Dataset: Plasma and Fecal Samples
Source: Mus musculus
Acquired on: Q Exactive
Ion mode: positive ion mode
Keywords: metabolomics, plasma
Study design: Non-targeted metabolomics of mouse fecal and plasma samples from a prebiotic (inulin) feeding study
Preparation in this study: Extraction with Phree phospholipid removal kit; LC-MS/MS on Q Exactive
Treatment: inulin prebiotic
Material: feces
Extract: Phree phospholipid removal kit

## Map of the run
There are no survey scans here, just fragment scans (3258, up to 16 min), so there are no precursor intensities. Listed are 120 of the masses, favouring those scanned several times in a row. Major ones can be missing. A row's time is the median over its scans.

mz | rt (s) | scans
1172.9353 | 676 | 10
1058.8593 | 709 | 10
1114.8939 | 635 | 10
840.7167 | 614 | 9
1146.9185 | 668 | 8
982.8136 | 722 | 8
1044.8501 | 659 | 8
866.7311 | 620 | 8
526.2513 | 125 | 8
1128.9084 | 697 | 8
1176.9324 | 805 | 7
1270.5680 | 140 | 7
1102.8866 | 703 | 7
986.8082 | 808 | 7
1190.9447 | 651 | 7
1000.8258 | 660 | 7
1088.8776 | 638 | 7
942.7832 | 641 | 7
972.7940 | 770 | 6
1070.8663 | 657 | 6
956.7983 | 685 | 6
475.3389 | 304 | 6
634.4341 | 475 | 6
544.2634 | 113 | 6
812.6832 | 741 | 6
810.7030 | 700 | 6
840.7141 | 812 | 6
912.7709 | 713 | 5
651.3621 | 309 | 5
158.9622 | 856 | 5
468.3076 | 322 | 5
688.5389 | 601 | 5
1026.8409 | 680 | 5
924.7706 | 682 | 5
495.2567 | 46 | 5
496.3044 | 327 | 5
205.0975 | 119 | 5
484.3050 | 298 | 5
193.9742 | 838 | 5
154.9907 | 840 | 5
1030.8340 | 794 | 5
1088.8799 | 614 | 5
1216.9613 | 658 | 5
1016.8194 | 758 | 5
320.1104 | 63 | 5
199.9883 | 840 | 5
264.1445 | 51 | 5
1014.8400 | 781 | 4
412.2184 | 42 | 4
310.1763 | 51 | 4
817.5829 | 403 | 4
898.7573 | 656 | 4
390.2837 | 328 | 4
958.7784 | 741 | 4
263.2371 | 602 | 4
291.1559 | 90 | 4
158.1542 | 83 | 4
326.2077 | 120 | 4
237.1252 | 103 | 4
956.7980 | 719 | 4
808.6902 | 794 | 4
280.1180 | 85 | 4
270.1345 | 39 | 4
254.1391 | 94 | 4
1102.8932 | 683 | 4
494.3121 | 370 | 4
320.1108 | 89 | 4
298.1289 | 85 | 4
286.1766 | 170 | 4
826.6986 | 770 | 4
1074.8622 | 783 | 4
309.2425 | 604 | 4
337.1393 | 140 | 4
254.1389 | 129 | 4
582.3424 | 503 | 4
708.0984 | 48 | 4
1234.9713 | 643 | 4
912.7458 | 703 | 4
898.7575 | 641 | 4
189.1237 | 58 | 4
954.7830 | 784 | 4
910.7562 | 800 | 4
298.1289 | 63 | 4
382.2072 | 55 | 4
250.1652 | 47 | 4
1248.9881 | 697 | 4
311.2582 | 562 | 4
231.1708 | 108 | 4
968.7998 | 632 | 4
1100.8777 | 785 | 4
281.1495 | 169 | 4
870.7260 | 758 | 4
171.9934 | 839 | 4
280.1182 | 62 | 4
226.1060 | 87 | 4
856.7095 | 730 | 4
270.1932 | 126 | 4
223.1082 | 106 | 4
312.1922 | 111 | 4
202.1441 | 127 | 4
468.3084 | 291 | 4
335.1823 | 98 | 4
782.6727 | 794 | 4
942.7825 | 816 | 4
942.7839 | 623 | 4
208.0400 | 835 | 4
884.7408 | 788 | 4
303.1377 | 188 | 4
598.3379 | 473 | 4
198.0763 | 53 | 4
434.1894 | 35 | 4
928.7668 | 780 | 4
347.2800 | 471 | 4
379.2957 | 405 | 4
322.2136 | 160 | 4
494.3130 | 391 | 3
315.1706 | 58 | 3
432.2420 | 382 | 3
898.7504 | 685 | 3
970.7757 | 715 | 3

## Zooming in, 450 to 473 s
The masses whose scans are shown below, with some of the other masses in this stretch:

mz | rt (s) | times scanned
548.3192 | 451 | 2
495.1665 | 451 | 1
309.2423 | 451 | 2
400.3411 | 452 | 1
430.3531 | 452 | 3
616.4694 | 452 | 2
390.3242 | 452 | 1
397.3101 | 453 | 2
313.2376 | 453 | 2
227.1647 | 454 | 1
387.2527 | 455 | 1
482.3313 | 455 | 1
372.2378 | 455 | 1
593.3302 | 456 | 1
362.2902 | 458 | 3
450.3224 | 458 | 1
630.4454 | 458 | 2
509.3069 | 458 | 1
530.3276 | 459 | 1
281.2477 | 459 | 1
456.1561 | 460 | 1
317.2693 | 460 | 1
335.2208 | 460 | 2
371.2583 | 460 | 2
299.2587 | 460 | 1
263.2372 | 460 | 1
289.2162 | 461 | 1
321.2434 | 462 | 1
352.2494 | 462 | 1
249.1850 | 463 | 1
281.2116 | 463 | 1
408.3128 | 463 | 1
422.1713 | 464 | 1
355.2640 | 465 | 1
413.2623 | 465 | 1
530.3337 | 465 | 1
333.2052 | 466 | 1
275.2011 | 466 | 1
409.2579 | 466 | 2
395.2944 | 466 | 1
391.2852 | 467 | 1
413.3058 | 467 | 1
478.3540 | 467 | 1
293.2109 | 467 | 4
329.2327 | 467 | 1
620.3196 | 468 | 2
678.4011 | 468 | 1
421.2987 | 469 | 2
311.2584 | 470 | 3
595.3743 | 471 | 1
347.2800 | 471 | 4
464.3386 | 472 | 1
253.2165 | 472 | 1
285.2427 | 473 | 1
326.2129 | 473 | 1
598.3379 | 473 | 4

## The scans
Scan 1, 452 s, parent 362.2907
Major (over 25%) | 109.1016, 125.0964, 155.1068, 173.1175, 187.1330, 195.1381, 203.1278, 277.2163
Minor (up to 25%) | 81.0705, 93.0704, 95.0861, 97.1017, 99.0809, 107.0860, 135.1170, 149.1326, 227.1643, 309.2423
Ion C19H40NO5+, likely [M+NH4]+ of C19H36O5; structure open. Class: Fatty Acyls.
Peak assignments:
  309.2423 C19H33O3+
  277.2163 C18H29O2+
  203.1278 C10H19O4+
  195.1381 C12H19O2+
  187.1330 C10H19O3+
  173.1175 C9H17O3+
  155.1068 C9H15O2+
  149.1326 C11H17+
  135.1170 C10H15+
  125.0964 C8H13O+
  109.1016 C8H13+
  107.0860 C8H11+
  99.0809 C6H11O+
  97.1017 C7H13+
  95.0861 C7H11+
  93.0704 C7H9+
  81.0705 C6H9+

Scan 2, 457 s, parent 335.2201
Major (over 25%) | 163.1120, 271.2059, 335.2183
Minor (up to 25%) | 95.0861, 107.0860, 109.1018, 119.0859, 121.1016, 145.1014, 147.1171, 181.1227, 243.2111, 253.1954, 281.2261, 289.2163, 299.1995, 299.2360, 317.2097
C20H30O4, [M+H]+: C=CC1(C)CC(O)C2(CCC3C(C)(C(=O)O)CCCC3(C)C2=O)C1 or an isomer (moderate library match). Belongs to Organic oxygen compounds > Organooxygen compounds.
Peak assignments:
  289.2163 C19H29O2+
  271.2059 C19H27O+
  253.1954 C19H25+
  243.2111 C18H27+
  163.1120 C11H15O+
  147.1171 C11H15+
  145.1014 C11H13+
  121.1016 C9H13+
  119.0859 C9H11+
  109.1018 C8H13+
  107.0860 C8H11+

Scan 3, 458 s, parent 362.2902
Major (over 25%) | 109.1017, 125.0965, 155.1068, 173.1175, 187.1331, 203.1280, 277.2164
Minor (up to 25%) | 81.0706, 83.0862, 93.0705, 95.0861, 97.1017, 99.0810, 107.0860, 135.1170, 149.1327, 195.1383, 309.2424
Ion C19H40NO5+, likely [M+NH4]+ of C19H36O5; structure open. Class: Fatty Acyls.
Peak assignments:
  309.2424 C19H33O3+
  277.2164 C18H29O2+
  203.1280 C10H19O4+
  195.1383 C12H19O2+
  187.1331 C10H19O3+
  173.1175 C9H17O3+
  155.1068 C9H15O2+
  149.1327 C11H17+
  135.1170 C10H15+
  125.0965 C8H13O+
  109.1017 C8H13+
  107.0860 C8H11+
  99.0810 C6H11O+
  97.1017 C7H13+
  95.0861 C7H11+
  93.0705 C7H9+
  83.0862 C6H11+
  81.0706 C6H9+

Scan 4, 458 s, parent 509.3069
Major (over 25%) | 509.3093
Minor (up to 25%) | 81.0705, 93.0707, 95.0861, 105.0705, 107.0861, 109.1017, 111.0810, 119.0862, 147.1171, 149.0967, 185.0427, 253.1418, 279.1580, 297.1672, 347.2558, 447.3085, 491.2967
Ion C26H46NaO8+, likely [M+Na]+ of C26H46O8; structure open.
Peak assignments:
  509.3093 C26H46NaO8+ (precursor)
  447.3085 C25H44NaO5+
  347.2558 C20H36NaO3+
  297.1672 C14H26NaO5+
  279.1580 C14H24NaO4+
  253.1418 C12H22NaO4+
  185.0427 C6H10NaO5+
  149.0967 C10H13O+
  147.1171 C11H15+
  119.0862 C9H11+
  111.0810 C7H11O+
  109.1017 C8H13+
  107.0861 C8H11+
  105.0705 C8H9+
  95.0861 C7H11+
  93.0707 C7H9+
  81.0705 C6H9+

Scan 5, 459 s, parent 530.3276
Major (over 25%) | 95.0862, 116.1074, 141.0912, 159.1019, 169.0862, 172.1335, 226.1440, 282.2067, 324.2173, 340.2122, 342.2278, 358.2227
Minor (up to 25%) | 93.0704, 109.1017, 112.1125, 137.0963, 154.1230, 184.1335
By mass alone: 172.1335 C9H18NO2+, 159.1019 C8H15O3+, 154.1230 C9H16NO+, 141.0912 C8H13O2+, 137.0963 C9H13O+, 116.1074 C6H14NO+, 112.1125 C7H14N+, 109.1017 C8H13+, 95.0862 C7H11+, 93.0704 C7H9+.

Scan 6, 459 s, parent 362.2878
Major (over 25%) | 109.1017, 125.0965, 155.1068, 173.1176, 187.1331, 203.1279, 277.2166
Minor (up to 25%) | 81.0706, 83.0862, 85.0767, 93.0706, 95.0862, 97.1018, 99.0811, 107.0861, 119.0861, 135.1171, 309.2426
By mass alone: 155.1068 C9H15O2+, 135.1171 C10H15+, 125.0965 C8H13O+, 119.0861 C9H11+, 109.1017 C8H13+, 107.0861 C8H11+, 99.0811 C6H11O+, 97.1018 C7H13+, 95.0862 C7H11+, 93.0706 C7H9+, 85.0767 C4H9N2+, 83.0862 C6H11+, 81.0706 C6H9+.

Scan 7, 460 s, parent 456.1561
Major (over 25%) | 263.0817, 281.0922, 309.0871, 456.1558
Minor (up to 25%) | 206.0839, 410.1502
Ion C26H22N3O5+, likely [M+H]+ of C26H21N3O5; structure open.
Peak assignments:
  456.1558 C26H22N3O5+ (precursor)
  410.1502 C25H20N3O3+
  309.0871 C17H13N2O4+
  281.0922 C16H13N2O3+
  263.0817 C16H11N2O2+
Ranked candidates for C26H21N3O5 [M+H]+:
  O=C(NC(Cc1ccccc1)C(=O)O)c1cc2c([nH]c3ccccc32)c(-c2ccc(CO)o2)n1 (in silico): 0.21
  other: 0.79

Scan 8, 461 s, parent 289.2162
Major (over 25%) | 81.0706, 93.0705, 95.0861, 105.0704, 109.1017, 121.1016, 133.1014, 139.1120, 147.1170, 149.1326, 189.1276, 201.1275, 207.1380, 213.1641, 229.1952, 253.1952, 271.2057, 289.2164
Ion formula C19H29O2+; adduct and structure open.
Peak assignments:
  289.2164 C19H29O2+ (precursor)
  271.2057 C19H27O+
  253.1952 C19H25+
  229.1952 C17H25+
  213.1641 C16H21+
  207.1380 C13H19O2+
  201.1275 C14H17O+
  189.1276 C13H17O+
  149.1326 C11H17+
  147.1170 C11H15+
  139.1120 C9H15O+
  133.1014 C10H13+
  121.1016 C9H13+
  109.1017 C8H13+
  105.0704 C8H9+
  95.0861 C7H11+
  93.0705 C7H9+
  81.0706 C6H9+

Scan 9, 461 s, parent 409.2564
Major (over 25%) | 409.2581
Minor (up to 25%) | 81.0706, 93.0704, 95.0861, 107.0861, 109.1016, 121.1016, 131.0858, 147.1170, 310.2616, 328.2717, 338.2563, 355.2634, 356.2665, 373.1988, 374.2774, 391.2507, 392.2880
By mass alone: 147.1170 C11H15+, 131.0858 C10H11+, 121.1016 C9H13+, 109.1016 C8H13+, 107.0861 C8H11+, 95.0861 C7H11+, 93.0704 C7H9+, 81.0706 C6H9+.

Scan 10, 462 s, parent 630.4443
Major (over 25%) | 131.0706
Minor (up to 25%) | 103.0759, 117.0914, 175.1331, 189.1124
Ion C30H64NO12+, likely [M+NH4]+ of C30H60O12; structure open.
Peak assignments:
  189.1124 C9H17O4+
  131.0706 C6H11O3+
  117.0914 C6H13O2+
  103.0759 C5H11O2+
Ranked candidates for C30H60O12 [M+NH4]+:
  CC(O)COC(C)COC(C)COC(C)COC(C)COC(C)COC(C)COC(C)COC(C)COC(C)C(=O)O (in silico): 0.09
  CC(O)COC(C)COC(C)COC(C)COC(C)COC(C)COC(C)COC(C)COC(C)COCCC(=O)O: 0.06
  other: 0.85

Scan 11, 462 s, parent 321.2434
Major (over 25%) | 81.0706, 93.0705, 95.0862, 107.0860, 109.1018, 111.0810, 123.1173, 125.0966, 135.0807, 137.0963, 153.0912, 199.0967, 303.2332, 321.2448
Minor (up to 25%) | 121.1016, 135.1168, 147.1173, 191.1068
Ion formula C20H33O3+; adduct and structure open.
Peak assignments:
  321.2448 C20H33O3+ (precursor)
  303.2332 C20H31O2+
  191.1068 C12H15O2+
  153.0912 C9H13O2+
  147.1173 C11H15+
  137.0963 C9H13O+
  135.1168 C10H15+
  135.0807 C9H11O+
  125.0966 C8H13O+
  123.1173 C9H15+
  121.1016 C9H13+
  111.0810 C7H11O+
  109.1018 C8H13+
  107.0860 C8H11+
  95.0862 C7H11+
  93.0705 C7H9+
  81.0706 C6H9+

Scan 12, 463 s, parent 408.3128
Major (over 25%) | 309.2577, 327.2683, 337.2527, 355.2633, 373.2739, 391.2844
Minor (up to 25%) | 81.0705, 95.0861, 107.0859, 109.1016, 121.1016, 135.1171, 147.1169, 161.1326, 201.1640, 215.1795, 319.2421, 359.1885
Tentatively 12-Ketolithocholic acid, CC(CCC(=O)O)C1CCC2C3CCC4CC(O)CCC4(C)C3CC(=O)C12C (C24H38O4, [M+NH4]+). Class: Steroids and steroid derivatives.
Peak assignments:
  391.2844 C24H39O4+
  373.2739 C24H37O3+
  355.2633 C24H35O2+
  337.2527 C24H33O+
  327.2683 C23H35O+
  319.2421 C24H31+
  309.2577 C23H33+
  215.1795 C16H23+
  201.1640 C15H21+
  161.1326 C12H17+
  147.1169 C11H15+
  135.1171 C10H15+
  121.1016 C9H13+
  109.1016 C8H13+
  107.0859 C8H11+
  95.0861 C7H11+
  81.0705 C6H9+
Ranked candidates for C24H38O4 [M+NH4]+:
  12-Ketolithocholic acid, CC(CCC(=O)O)C1CCC2C3CCC4CC(O)CCC4(C)C3CC(=O)C12C: 0.56
  7beta-Hydroxy-12-oxo-5beta-cholan-24-oic Acid, CC(CCC(=O)O)C1CCC2C3C(O)CC4CCCCC4(C)C3CC(=O)C12C: 0.07
  3a,7k-chenodeoxy-cholic-acid, CC(CCC(=O)O)C1CCC2C3C(=O)CC4CC(O)CCC4(C)C3CCC12C: 0.06
  other: 0.31

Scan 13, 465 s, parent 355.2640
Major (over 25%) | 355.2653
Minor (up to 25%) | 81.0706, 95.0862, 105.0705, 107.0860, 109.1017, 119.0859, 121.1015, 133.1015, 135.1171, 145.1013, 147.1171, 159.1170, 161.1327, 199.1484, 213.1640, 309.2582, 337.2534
Ion formula C24H35O2+; adduct and structure open. Class: Steroids and steroid derivatives. Possibly formed in the source.
Peak assignments:
  355.2653 C24H35O2+ (precursor)
  337.2534 C24H33O+
  309.2582 C23H33+
  213.1640 C16H21+
  199.1484 C15H19+
  161.1327 C12H17+
  159.1170 C12H15+
  147.1171 C11H15+
  145.1013 C11H13+
  135.1171 C10H15+
  133.1015 C10H13+
  121.1015 C9H13+
  119.0859 C9H11+
  109.1017 C8H13+
  107.0860 C8H11+
  105.0705 C8H9+
  95.0862 C7H11+
  81.0706 C6H9+

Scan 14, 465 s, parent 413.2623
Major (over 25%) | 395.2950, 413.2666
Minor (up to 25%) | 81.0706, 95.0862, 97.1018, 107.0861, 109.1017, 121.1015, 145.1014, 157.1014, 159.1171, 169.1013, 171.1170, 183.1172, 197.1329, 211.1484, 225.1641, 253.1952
By mass alone: 171.1170 C13H15+, 169.1013 C13H13+, 159.1171 C12H15+, 157.1014 C12H13+, 145.1014 C11H13+, 121.1015 C9H13+, 109.1017 C8H13+, 107.0861 C8H11+, 97.1018 C7H13+, 95.0862 C7H11+, 81.0706 C6H9+.

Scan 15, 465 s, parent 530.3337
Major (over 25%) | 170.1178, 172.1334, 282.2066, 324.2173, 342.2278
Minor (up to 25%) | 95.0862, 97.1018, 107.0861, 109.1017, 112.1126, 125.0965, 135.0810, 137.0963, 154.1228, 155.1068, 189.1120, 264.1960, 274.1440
Tentative composition C27H48NO9+.
Peak assignments:
  342.2278 C18H32NO5+
  324.2173 C18H30NO4+
  282.2066 C16H28NO3+
  274.1440 C16H20NO3+
  264.1960 C16H26NO2+
  189.1120 C9H17O4+
  172.1334 C9H18NO2+
  170.1178 C9H16NO2+
  155.1068 C9H15O2+
  154.1228 C9H16NO+
  137.0963 C9H13O+
  135.0810 C9H11O+
  125.0965 C8H13O+
  112.1126 C7H14N+
  109.1017 C8H13+
  107.0861 C8H11+
  97.1018 C7H13+
  95.0862 C7H11+

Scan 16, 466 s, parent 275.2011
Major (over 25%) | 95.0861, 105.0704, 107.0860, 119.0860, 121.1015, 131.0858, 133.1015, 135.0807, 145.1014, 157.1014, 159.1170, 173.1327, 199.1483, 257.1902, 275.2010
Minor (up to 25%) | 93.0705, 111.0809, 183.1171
Ion formula C18H27O2+; adduct and structure open. Class: Prenol lipids.
Peak assignments:
  275.2010 C18H27O2+ (precursor)
  257.1902 C18H25O+
  199.1483 C15H19+
  173.1327 C13H17+
  159.1170 C12H15+
  157.1014 C12H13+
  145.1014 C11H13+
  135.0807 C9H11O+
  133.1015 C10H13+
  131.0858 C10H11+
  121.1015 C9H13+
  119.0860 C9H11+
  111.0809 C7H11O+
  107.0860 C8H11+
  105.0704 C8H9+
  95.0861 C7H11+
  93.0705 C7H9+

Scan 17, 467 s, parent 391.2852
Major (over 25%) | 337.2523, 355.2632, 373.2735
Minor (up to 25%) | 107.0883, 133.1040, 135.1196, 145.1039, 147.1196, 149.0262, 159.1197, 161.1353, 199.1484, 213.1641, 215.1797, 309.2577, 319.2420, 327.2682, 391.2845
Ion formula C24H39O4+; adduct and structure open. Class: Steroids and steroid derivatives.
Peak assignments:
  391.2845 C24H39O4+ (precursor)
  373.2735 C24H37O3+
  355.2632 C24H35O2+
  337.2523 C24H33O+
  327.2682 C23H35O+
  319.2420 C24H31+
  309.2577 C23H33+
  215.1797 C16H23+
  213.1641 C16H21+
  199.1484 C15H19+

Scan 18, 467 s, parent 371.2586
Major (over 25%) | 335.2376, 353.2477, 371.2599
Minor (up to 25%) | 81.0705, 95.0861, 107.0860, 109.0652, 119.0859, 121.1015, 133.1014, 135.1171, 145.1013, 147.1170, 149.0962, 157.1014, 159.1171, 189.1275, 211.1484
Ion formula C24H35O3+; adduct and structure open. Class: Steroids and steroid derivatives.
Peak assignments:
  371.2599 C24H35O3+ (precursor)
  353.2477 C24H33O2+
  335.2376 C24H31O+
  211.1484 C16H19+
  189.1275 C13H17O+
  159.1171 C12H15+
  157.1014 C12H13+
  149.0962 C10H13O+
  147.1170 C11H15+
  145.1013 C11H13+
  135.1171 C10H15+
  133.1014 C10H13+
  121.1015 C9H13+
  119.0859 C9H11+
  109.0652 C7H9O+
  107.0860 C8H11+
  95.0861 C7H11+
  81.0705 C6H9+

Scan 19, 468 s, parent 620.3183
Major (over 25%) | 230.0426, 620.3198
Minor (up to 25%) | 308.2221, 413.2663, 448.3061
Ranked ion formulas (unconfirmed): C29H51NO11P+ 0.16; C31H46N3O10+ 0.12.

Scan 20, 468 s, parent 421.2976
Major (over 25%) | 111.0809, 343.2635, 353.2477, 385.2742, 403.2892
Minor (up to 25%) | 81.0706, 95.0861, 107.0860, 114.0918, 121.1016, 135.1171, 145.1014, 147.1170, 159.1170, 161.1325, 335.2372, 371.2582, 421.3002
Ranked ion formulas (unconfirmed): C24H42N2O2P+ 0.11. By mass alone: 161.1325 C12H17+, 159.1170 C12H15+, 147.1170 C11H15+, 145.1014 C11H13+, 135.1171 C10H15+, 121.1016 C9H13+, 114.0918 C6H12NO+, 111.0809 C7H11O+, 107.0860 C8H11+, 95.0861 C7H11+, 81.0706 C6H9+.

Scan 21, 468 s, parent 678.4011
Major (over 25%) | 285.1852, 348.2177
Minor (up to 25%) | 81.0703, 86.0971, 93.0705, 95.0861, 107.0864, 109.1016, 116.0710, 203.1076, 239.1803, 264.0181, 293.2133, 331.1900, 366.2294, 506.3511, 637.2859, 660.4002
Ranked ion formulas (unconfirmed): C40H56NO8+ 0.35. By mass alone: 109.1016 C8H13+, 95.0861 C7H11+, 81.0703 C6H9+.

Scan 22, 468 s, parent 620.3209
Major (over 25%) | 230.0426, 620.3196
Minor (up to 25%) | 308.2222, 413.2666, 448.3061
Ranked ion formulas (unconfirmed): C29H51NO11P+ 0.54; C34H47NNaO8+ 0.18. If right, neutral C29H50NO11P, [M+H]+. Assuming C29H51NO11P+: fragments: 448.3061 C26H42NO5+, 413.2666 C19H42O7P+, 230.0426 C5H13NO7P+.

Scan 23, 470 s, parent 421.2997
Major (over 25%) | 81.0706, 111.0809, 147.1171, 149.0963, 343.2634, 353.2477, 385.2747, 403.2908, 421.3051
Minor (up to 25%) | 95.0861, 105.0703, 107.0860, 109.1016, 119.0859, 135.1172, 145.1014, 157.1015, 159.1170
Precursor loses H2O to 403.2908. By mass alone: 159.1170 C12H15+, 157.1015 C12H13+, 149.0963 C10H13O+, 147.1171 C11H15+, 145.1014 C11H13+, 135.1172 C10H15+, 119.0859 C9H11+, 111.0809 C7H11O+, 109.1016 C8H13+, 107.0860 C8H11+, 105.0703 C8H9+, 95.0861 C7H11+, 81.0706 C6H9+.

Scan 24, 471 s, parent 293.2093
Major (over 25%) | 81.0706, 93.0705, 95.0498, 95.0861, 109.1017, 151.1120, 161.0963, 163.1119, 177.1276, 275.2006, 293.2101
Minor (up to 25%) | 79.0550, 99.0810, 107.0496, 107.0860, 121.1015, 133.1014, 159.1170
Ranked ion formulas (unconfirmed): C16H30NaO3+ 0.16. By mass alone: 109.1017 C8H13+, 99.0810 C6H11O+, 95.0861 C7H11+, 93.0705 C7H9+, 81.0706 C6H9+, 79.0550 C6H7+.

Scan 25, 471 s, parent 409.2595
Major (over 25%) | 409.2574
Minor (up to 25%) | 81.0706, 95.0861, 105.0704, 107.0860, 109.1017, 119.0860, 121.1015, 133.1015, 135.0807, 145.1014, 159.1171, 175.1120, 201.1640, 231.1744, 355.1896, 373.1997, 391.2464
Formula only (level 4): ion C23H37O6+; adduct uncertain.
Peak assignments:
  409.2574 C23H37O6+ (precursor)
  231.1744 C16H23O+
  201.1640 C15H21+
  175.1120 C12H15O+
  159.1171 C12H15+
  145.1014 C11H13+
  135.0807 C9H11O+
  133.1015 C10H13+
  121.1015 C9H13+
  119.0860 C9H11+
  109.1017 C8H13+
  107.0860 C8H11+
  105.0704 C8H9+
  95.0861 C7H11+
  81.0706 C6H9+

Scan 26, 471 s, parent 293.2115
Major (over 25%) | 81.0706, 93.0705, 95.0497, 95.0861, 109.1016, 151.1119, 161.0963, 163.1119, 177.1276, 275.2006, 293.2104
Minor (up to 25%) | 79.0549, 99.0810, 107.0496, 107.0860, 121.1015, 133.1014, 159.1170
Ion formula C18H29O3+; adduct and structure open.
Peak assignments:
  293.2104 C18H29O3+ (precursor)
  275.2006 C18H27O2+
  177.1276 C12H17O+
  163.1119 C11H15O+
  161.0963 C11H13O+
  159.1170 C12H15+
  151.1119 C10H15O+
  133.1014 C10H13+
  121.1015 C9H13+
  109.1016 C8H13+
  107.0860 C8H11+
  107.0496 C7H7O+
  99.0810 C6H11O+
  95.0861 C7H11+
  95.0497 C6H7O+
  93.0705 C7H9+
  81.0706 C6H9+
  79.0549 C6H7+

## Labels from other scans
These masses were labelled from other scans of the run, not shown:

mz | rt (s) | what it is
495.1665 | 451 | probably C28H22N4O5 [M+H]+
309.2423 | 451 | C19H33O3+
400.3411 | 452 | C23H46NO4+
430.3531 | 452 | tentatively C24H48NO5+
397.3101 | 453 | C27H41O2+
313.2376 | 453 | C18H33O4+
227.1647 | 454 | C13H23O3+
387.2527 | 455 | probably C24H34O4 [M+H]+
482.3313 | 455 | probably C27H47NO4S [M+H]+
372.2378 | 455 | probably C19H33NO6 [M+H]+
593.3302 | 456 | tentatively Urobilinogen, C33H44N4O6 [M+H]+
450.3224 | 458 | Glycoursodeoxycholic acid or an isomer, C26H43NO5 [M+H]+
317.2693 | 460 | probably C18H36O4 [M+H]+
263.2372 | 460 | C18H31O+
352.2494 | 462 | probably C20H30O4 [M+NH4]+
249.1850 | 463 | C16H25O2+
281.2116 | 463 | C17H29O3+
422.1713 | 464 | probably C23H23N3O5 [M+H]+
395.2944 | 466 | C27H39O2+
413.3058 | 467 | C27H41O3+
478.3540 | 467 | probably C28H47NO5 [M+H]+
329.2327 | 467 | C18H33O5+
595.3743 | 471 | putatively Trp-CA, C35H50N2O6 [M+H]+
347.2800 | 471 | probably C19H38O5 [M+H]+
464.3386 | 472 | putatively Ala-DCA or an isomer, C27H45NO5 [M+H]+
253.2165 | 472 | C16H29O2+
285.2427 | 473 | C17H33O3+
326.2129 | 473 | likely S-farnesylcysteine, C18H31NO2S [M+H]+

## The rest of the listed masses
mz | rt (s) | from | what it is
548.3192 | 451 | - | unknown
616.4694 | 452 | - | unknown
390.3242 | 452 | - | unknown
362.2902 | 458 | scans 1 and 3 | probably C19H36O5 [M+NH4]+
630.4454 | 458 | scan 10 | probably C30H60O12 [M+NH4]+
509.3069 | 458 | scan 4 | probably C26H46O8 [M+Na]+
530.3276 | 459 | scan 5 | unknown
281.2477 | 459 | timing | probably [M+H-2H2O]+ of the molecule that gives 317.2693 (C18H36O4)
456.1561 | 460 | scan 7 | probably C26H21N3O5 [M+H]+
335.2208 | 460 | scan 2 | tentatively C=CC1(C)CC(O)C2(CCC3C(C)(C(=O)O)CCCC3(C)C2=O)C1 or an isomer, C20H30O4 [M+H]+
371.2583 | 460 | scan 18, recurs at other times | C24H35O3+ (perhaps background, or a peak's tail)
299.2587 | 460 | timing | probably [M+H-H2O]+ of the molecule that gives 317.2693 (C18H36O4)
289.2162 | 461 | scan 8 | C19H29O2+
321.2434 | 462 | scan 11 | C20H33O3+
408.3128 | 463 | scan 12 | tentatively 12-Ketolithocholic acid, C24H38O4 [M+NH4]+
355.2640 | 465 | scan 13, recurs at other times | C24H35O2+ (perhaps background, or a peak's tail)
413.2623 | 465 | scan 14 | unknown
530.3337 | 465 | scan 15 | tentatively C27H48NO9+
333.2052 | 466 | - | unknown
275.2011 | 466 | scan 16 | C18H27O2+
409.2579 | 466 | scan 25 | C23H37O6+
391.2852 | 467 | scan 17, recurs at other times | C24H39O4+ (perhaps background, or a peak's tail)
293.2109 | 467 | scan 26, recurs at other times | C18H29O3+ (perhaps background, or a peak's tail)
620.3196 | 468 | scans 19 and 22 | unknown
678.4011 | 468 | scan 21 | unknown
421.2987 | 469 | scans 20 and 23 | unknown
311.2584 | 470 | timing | probably [M+H-2H2O]+ of the molecule that gives 347.2800 (C19H38O5)
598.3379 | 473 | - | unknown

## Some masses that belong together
- At 460 s, 3 masses probably come from one molecule, C18H36O4: 317.2693 [M+H]+, 299.2587 [M+H-H2O]+ and 281.2477 [M+H-2H2O]+.
- At 471 s, 2 masses probably come from one molecule, C19H38O5: 347.2800 [M+H]+ and 311.2584 [M+H-2H2O]+.